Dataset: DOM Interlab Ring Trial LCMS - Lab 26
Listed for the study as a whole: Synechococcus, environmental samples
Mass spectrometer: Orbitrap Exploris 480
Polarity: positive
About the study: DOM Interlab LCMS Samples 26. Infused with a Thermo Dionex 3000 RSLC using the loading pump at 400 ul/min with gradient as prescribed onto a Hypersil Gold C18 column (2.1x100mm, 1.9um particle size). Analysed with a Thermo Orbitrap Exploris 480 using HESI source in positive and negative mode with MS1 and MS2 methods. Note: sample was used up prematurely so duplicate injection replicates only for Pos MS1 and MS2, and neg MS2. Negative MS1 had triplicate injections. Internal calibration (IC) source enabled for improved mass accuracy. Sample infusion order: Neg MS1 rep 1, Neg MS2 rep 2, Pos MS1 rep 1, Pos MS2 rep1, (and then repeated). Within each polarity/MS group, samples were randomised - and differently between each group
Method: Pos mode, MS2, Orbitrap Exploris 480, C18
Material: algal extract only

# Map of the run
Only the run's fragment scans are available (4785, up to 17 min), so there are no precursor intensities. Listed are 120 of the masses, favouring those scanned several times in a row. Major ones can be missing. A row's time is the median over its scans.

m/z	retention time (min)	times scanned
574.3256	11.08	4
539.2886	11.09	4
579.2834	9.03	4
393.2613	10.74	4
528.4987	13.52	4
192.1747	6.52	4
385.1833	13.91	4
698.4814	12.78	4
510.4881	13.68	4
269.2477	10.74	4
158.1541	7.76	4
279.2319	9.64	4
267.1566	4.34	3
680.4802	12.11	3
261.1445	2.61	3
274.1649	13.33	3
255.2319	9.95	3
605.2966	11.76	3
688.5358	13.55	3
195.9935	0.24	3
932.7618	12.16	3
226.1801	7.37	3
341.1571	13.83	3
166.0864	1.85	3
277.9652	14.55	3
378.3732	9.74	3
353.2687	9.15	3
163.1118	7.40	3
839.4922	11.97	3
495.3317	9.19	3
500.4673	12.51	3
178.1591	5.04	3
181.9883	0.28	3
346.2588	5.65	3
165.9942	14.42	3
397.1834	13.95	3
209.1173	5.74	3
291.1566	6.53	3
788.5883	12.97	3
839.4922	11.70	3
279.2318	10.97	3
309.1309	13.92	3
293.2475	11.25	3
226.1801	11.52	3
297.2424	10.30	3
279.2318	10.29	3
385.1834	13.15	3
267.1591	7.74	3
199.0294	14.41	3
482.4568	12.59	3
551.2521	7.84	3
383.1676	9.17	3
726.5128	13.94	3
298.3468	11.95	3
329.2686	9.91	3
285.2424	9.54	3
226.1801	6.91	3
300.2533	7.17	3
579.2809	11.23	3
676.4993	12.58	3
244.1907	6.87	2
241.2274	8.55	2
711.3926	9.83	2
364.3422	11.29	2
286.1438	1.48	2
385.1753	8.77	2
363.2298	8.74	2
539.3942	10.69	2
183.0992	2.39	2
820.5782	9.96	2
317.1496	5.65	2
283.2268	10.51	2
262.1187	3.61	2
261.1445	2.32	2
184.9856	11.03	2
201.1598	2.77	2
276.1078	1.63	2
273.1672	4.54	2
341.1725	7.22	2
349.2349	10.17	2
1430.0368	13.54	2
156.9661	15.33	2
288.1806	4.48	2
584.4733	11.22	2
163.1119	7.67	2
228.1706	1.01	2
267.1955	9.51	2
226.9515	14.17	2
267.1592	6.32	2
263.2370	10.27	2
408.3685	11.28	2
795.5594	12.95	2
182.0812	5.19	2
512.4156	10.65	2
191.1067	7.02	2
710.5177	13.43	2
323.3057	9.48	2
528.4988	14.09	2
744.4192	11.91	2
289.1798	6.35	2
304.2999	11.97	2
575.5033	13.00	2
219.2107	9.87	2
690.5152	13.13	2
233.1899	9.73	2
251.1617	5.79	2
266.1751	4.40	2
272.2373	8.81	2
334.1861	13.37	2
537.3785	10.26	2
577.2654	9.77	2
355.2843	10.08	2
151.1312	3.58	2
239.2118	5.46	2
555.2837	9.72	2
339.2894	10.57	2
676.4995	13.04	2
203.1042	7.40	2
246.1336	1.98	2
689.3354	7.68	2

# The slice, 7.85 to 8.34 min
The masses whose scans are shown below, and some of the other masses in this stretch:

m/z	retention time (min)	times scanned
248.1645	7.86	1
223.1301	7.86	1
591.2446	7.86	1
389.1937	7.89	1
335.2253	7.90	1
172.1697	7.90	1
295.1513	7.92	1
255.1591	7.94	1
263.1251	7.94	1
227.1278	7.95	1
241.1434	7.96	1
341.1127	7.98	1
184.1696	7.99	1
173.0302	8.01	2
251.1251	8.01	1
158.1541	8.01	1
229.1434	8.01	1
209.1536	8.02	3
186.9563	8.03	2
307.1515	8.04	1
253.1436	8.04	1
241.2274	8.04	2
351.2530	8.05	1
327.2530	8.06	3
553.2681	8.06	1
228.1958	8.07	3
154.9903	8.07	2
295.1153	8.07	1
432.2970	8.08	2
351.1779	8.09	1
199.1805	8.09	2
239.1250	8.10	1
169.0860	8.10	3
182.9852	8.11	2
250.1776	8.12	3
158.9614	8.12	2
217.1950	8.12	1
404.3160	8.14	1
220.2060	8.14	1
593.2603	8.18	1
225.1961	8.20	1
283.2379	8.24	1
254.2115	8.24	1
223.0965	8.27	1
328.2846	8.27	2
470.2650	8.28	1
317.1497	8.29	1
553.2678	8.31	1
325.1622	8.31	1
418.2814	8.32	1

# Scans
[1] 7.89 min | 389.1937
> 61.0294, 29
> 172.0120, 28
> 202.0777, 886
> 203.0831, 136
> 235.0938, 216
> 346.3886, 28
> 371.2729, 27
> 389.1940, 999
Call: Ion C20H30NaO6+, likely [M+Na]+ of C20H30O6; structure open.
Peaks: 235.0938 C11H16NaO4+; 389.1940 C20H30NaO6+ precursor

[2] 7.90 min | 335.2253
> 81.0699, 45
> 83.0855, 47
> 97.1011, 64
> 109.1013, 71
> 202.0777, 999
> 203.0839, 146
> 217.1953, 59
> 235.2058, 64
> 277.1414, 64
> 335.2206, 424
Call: Low-mass fragments fit 109.1013 C8H13+, 97.1011 C7H13+. No confident formula. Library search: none.

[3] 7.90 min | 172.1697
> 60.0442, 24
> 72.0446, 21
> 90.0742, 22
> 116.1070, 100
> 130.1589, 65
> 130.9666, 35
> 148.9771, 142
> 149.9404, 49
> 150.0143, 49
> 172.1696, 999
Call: The ion is C10H22NO+.

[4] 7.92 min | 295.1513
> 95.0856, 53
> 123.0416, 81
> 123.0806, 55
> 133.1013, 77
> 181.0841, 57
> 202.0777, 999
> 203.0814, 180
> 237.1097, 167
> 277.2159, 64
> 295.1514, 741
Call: The ion is C14H24NaO5+. This ion alone may not settle the call.

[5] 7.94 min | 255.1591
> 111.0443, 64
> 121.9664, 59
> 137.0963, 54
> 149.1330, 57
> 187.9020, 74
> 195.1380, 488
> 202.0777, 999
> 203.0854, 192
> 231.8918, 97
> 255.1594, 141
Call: The ion is C14H23O4+. This scan alone may not settle the call. Much of the strong signal is not assigned to this ion.

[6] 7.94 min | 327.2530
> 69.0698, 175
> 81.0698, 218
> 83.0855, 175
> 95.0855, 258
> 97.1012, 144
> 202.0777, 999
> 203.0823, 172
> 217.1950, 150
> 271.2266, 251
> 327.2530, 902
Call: Ion C19H35O4+, likely [M+H]+ of C19H34O4; structure open.
Peaks: 69.0698 C5H9+; 81.0698 C6H9+; 83.0855 C6H11+; 95.0855 C7H11+; 97.1012 C7H13+; 217.1950 C16H25+; 271.2266 C16H31O3+ (C3H4O lost); 327.2530 C19H35O4+ precursor

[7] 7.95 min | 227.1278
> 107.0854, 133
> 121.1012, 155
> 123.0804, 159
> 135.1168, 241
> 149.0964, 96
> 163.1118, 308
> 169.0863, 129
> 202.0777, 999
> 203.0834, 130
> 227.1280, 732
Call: Ion C12H19O4+, likely [M+H]+ of C12H18O4; structure open.

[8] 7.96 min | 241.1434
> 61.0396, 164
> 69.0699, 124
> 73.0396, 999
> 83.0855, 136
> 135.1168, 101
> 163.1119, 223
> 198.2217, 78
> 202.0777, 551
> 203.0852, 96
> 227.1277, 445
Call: The ion is C13H21O4+. This scan alone may not settle the call.

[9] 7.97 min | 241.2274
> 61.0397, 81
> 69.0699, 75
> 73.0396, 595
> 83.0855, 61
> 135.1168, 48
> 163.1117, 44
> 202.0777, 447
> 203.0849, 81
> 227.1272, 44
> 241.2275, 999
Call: Ion formula probably C14H29N2O+.
Peaks: 69.0699 C5H9+; 73.0396 C2H5N2O+; 83.0855 C6H11+; 241.2275 C14H29N2O+ precursor

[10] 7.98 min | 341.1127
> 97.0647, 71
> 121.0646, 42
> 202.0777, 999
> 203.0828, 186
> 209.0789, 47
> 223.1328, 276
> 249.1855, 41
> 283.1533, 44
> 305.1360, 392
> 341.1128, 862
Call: Losses from the precursor: HCl to 305.1360. Low-mass fragments fit 97.0647 C6H9O+. No confident formula. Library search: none.

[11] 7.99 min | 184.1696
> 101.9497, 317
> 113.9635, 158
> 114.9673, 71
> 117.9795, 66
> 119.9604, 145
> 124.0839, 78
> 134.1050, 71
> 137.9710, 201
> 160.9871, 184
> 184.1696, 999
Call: Ion formula probably C11H22NO+. This scan alone may not settle the call.

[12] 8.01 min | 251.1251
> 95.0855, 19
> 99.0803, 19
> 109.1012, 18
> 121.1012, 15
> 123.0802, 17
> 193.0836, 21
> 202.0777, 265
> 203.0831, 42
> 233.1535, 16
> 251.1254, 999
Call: Low-mass fragments fit 123.0802 C8H11O+, 121.1012 C9H13+, 109.1012 C8H13+, 99.0803 C6H11O+, 95.0855 C7H11+. No confident formula. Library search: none.

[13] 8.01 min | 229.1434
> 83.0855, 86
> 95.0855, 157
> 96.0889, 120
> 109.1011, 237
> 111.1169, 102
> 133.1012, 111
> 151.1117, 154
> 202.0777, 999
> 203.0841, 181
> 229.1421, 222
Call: Ion formula probably C12H21O4+. Much of the strong signal is not assigned to this ion.

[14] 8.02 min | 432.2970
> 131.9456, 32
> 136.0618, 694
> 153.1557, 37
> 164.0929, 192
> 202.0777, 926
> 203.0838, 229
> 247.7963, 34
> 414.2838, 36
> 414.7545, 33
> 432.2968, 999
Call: Low-mass fragments fit 164.0929 C7H10N5+, 136.0618 C5H6N5+. Formula candidates: C23H38N5O3+ 0.24. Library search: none.

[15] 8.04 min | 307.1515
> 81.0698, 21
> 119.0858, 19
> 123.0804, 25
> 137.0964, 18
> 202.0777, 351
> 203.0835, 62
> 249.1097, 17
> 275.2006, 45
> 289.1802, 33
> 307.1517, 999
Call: Ion formula probably C15H24NaO5+.

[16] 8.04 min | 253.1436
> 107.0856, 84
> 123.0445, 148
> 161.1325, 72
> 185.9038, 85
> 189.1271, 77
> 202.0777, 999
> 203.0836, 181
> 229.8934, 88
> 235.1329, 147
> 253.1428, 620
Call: Ion C14H21O4+, likely [M+H]+ of C14H20O4; structure open. Much of the strong signal is not assigned to this ion.

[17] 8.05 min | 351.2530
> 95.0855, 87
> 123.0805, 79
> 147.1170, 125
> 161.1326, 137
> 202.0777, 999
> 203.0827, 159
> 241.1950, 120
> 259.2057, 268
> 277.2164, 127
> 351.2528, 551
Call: Ion formula probably C21H35O4+.

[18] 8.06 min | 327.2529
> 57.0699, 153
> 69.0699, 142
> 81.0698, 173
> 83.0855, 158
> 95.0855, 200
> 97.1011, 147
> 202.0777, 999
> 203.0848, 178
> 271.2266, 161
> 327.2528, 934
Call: Ion C19H35O4+, likely [M+H]+ of C19H34O4; structure open.
Peaks: 57.0699 C4H9+; 69.0699 C5H9+; 81.0698 C6H9+; 83.0855 C6H11+; 95.0855 C7H11+; 97.1011 C7H13+; 271.2266 C16H31O3+ (C3H4O lost); 327.2528 C19H35O4+ precursor

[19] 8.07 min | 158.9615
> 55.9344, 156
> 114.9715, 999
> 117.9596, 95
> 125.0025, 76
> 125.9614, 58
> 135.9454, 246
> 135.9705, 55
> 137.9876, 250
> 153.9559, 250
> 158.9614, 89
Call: Reads as salt cluster ion.

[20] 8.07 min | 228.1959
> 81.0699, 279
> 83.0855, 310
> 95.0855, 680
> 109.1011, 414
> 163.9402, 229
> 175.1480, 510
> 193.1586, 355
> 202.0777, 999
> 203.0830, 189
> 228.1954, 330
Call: The ion is C13H26NO2+.
Peaks: 81.0699 C6H9+; 83.0855 C6H11+; 95.0855 C7H11+; 109.1011 C8H13+; 175.1480 C13H19+ (2 H2O + NH3 lost); 193.1586 C13H21O+ (H2O + NH3 lost); 228.1954 C13H26NO2+ precursor

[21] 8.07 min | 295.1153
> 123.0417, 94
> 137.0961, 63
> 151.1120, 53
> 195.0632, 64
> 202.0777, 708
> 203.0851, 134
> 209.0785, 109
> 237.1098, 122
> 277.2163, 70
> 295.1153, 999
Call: The ion is C13H20NaO6+. This ion alone may not settle the call.

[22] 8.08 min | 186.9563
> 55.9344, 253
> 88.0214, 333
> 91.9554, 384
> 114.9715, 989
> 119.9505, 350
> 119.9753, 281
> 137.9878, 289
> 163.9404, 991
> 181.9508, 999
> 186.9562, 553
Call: Reads as inorganic or metal-containing ion.

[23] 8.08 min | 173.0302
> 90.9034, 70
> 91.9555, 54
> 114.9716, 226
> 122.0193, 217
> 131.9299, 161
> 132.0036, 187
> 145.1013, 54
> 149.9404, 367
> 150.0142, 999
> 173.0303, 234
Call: Reads as inorganic or metal-containing ion.

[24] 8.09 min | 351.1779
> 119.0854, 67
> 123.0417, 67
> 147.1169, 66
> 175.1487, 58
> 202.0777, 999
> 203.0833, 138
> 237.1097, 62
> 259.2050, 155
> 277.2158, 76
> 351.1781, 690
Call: Ion formula probably C17H28NaO6+. The call may need more than this one scan.

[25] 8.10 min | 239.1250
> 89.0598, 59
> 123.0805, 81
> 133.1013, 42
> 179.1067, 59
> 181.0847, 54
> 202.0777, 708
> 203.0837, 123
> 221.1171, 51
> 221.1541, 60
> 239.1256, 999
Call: Low-mass fragments fit 89.0598 C4H9O2+. No confident formula. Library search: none.

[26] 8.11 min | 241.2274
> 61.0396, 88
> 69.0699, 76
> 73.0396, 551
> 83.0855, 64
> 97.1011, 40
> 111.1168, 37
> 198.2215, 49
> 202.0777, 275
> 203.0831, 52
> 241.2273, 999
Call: Ion formula probably C14H29N2O+.
Peaks: 69.0699 C5H9+; 73.0396 C2H5N2O+; 83.0855 C6H11+; 97.1011 C7H13+; 111.1168 C8H15+; 198.2215 C13H28N+ (HNCO lost); 241.2273 C14H29N2O+ precursor

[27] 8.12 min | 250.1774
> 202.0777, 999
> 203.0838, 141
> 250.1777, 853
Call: The ion is C13H25NNaO2+. This ion alone may not settle the call. Much of the strong signal is not assigned to this ion.

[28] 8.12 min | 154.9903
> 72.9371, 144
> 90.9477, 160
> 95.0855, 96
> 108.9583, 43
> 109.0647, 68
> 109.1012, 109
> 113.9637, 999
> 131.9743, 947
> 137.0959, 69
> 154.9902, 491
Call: Likely iron adduct ion: FeC4H7N2O+.

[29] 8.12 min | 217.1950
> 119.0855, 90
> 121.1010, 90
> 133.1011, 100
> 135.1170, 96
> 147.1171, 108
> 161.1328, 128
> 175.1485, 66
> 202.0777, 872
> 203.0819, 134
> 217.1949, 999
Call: Ion formula probably C16H25+.

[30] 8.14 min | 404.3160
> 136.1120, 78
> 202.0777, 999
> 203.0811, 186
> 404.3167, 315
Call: Low-mass fragments fit 136.1120 C9H14N+. Formula candidates: C25H42NO3+ 0.37. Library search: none.

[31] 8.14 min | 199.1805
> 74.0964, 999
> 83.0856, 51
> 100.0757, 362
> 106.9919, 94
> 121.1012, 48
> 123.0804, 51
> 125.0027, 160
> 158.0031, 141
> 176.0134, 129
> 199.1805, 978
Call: [M+H]+ of C11H22N2O; a weak lead is 3-cyclohexyl-1,1-diethylurea, CCN(CC)C(=O)NC1CCCCC1 or something close to it. Class: Organic carbonic acids and derivatives.
Peaks: 74.0964 C4H12N+; 83.0856 C6H11+; 100.0757 C5H10NO+ (C6H13N lost); 121.1012 C9H13+; 199.1805 C11H23N2O+ precursor
Structure candidates for C11H22N2O [M+H]+, most likely first: 47% 3-cyclohexyl-1,1-diethylurea, CCN(CC)C(=O)NC1CCCCC1; 53% something else

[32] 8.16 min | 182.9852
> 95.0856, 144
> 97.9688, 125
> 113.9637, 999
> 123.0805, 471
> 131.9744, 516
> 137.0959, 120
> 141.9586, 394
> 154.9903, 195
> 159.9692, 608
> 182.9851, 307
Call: Reads as inorganic or metal-containing ion. This scan alone may not settle the call.

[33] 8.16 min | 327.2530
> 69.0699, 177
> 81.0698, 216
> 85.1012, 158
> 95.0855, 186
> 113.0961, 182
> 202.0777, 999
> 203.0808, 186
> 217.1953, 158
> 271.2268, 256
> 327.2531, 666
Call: Ion C19H35O4+, likely [M+H]+ of C19H34O4; structure open.
Peaks: 69.0699 C5H9+; 81.0698 C6H9+; 85.1012 C6H13+; 95.0855 C7H11+; 113.0961 C7H13O+; 217.1953 C16H25+; 271.2268 C16H31O3+ (C3H4O lost); 327.2531 C19H35O4+ precursor

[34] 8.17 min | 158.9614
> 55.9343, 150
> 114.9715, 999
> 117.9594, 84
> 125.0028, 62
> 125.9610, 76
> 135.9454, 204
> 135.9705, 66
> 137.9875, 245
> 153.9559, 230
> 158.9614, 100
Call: Reads as salt cluster ion.

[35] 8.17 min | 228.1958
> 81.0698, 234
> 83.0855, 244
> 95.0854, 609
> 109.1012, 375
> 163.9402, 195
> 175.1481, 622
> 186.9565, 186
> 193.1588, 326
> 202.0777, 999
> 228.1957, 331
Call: The ion is C13H26NO2+.
Peaks: 81.0698 C6H9+; 83.0855 C6H11+; 95.0854 C7H11+; 109.1012 C8H13+; 175.1481 C13H19+ (2 H2O + NH3 lost); 193.1588 C13H21O+ (H2O + NH3 lost); 228.1957 C13H26NO2+ precursor

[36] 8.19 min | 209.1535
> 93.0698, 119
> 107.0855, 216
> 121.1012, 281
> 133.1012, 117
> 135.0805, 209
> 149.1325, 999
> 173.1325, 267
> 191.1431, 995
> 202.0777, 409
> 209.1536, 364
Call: The ion is C13H21O2+.
Peaks: 93.0698 C7H9+; 107.0855 C8H11+; 121.1012 C9H13+ (C4H8O2 lost); 133.1012 C10H13+ (C3H8O2 lost); 135.0805 C9H11O+ (C4H10O lost); 149.1325 C11H17+ (C2H4O2 lost); 173.1325 C13H17+ (2 H2O lost); 191.1431 C13H19O+ (H2O lost); 209.1536 C13H21O2+ precursor
Structure candidates for C13H20O2 [M+H]+, most likely first: 11% CC(=O)C=CC12OC1(C)CCCC2(C)C; 3% 3,3,5-trimethyl-4-[(E)-3-oxobut-1-enyl]cyclohexan-1-one, CC(=O)C=CC1C(C)CC(=O)CC1(C)C; 86% something else

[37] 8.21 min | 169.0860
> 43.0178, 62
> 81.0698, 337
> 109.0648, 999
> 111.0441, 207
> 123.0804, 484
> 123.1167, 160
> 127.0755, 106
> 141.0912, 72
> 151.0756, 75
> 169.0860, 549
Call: Ion C9H13O3+, likely [M+H]+ of C9H12O3; structure open.
Peaks: 43.0178 C2H3O+; 81.0698 C6H9+ (C3H4O3 lost); 109.0648 C7H9O+ (C2H4O2 lost); 111.0441 C6H7O2+ (C3H6O lost); 123.0804 C8H11O+ (CH2O2 lost); 127.0755 C7H11O2+ (C2H2O lost); 141.0912 C8H13O2+ (CO lost); 151.0756 C9H11O2+ (H2O lost); 169.0860 C9H13O3+ precursor
Structure candidates for C9H12O3 [M+H]+, most likely first: 27% 3-methyl-2-(3-oxobutyl)-2H-furan-5-one, CC(=O)CCC1OC(=O)C=C1C; 14% 3,5-dimethyl-5-(2-oxopropyl)furan-2-one, CC(=O)CC1(C)C=C(C)C(=O)O1; 5% CC(=O)CCC1=C(C)COC1=O (in silico); 54% something else

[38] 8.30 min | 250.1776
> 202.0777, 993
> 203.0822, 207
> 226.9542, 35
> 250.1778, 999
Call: The ion is C13H25NNaO2+. This ion alone may not settle the call.

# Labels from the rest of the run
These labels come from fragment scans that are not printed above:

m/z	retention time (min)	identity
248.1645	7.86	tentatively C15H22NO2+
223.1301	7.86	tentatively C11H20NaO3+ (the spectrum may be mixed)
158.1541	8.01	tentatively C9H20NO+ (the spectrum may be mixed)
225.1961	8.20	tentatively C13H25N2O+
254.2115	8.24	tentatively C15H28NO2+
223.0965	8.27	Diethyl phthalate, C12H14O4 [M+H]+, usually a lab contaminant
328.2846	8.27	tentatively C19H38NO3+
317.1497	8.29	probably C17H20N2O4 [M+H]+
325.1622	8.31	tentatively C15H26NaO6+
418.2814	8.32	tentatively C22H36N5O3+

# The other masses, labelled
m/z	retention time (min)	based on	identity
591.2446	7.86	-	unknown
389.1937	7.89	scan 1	probably C20H30O6 [M+Na]+
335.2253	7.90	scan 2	unknown
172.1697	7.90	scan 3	probably C10H22NO+
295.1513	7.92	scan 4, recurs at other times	probably C14H24NaO5+ (perhaps background, or a peak's tail)
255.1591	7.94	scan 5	probably C14H23O4+ (the spectrum may be mixed)
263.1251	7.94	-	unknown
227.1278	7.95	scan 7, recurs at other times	probably C12H18O4 [M+H]+ (perhaps background, or a peak's tail)
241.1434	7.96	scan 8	probably C13H21O4+
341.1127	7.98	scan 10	unknown
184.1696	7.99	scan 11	tentatively C11H22NO+
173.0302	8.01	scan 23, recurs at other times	probably an inorganic or metal-containing ion (perhaps background, or a peak's tail)
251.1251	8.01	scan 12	unknown
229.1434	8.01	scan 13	tentatively C12H21O4+ (the spectrum may be mixed)
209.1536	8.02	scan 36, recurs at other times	C13H21O2+ (perhaps background, or a peak's tail)
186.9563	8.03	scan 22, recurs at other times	probably an inorganic or metal-containing ion (perhaps background, or a peak's tail)
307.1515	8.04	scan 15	tentatively C15H24NaO5+
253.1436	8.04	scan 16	probably C14H20O4 [M+H]+ (the spectrum may be mixed)
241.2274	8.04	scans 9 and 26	tentatively C14H29N2O+
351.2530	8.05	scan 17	tentatively C21H35O4+
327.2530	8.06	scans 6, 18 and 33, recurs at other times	probably C19H34O4 [M+H]+ (perhaps background, or a peak's tail)
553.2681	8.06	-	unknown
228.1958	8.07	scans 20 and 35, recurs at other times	C13H26NO2+ (perhaps background, or a peak's tail)
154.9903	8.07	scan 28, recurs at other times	probably an iron adduct ion (perhaps background, or a peak's tail)
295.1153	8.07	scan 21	probably C13H20NaO6+
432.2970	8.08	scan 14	unknown
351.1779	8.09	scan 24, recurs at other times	tentatively C17H28NaO6+ (perhaps background, or a peak's tail)
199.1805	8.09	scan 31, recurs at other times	tentatively 3-cyclohexyl-1,1-diethylurea or an isomer, C11H22N2O [M+H]+ (perhaps background, or a peak's tail)
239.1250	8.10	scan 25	unknown
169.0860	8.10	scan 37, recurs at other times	probably C9H12O3 [M+H]+ (perhaps background, or a peak's tail)
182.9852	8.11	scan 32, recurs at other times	probably an inorganic or metal-containing ion (perhaps background, or a peak's tail)
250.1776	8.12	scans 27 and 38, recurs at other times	probably C13H25NNaO2+ (the spectrum may be mixed) (perhaps background, or a peak's tail)
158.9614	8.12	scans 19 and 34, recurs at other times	probably a salt cluster ion (perhaps background, or a peak's tail)
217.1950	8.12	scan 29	tentatively C16H25+
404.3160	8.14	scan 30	unknown
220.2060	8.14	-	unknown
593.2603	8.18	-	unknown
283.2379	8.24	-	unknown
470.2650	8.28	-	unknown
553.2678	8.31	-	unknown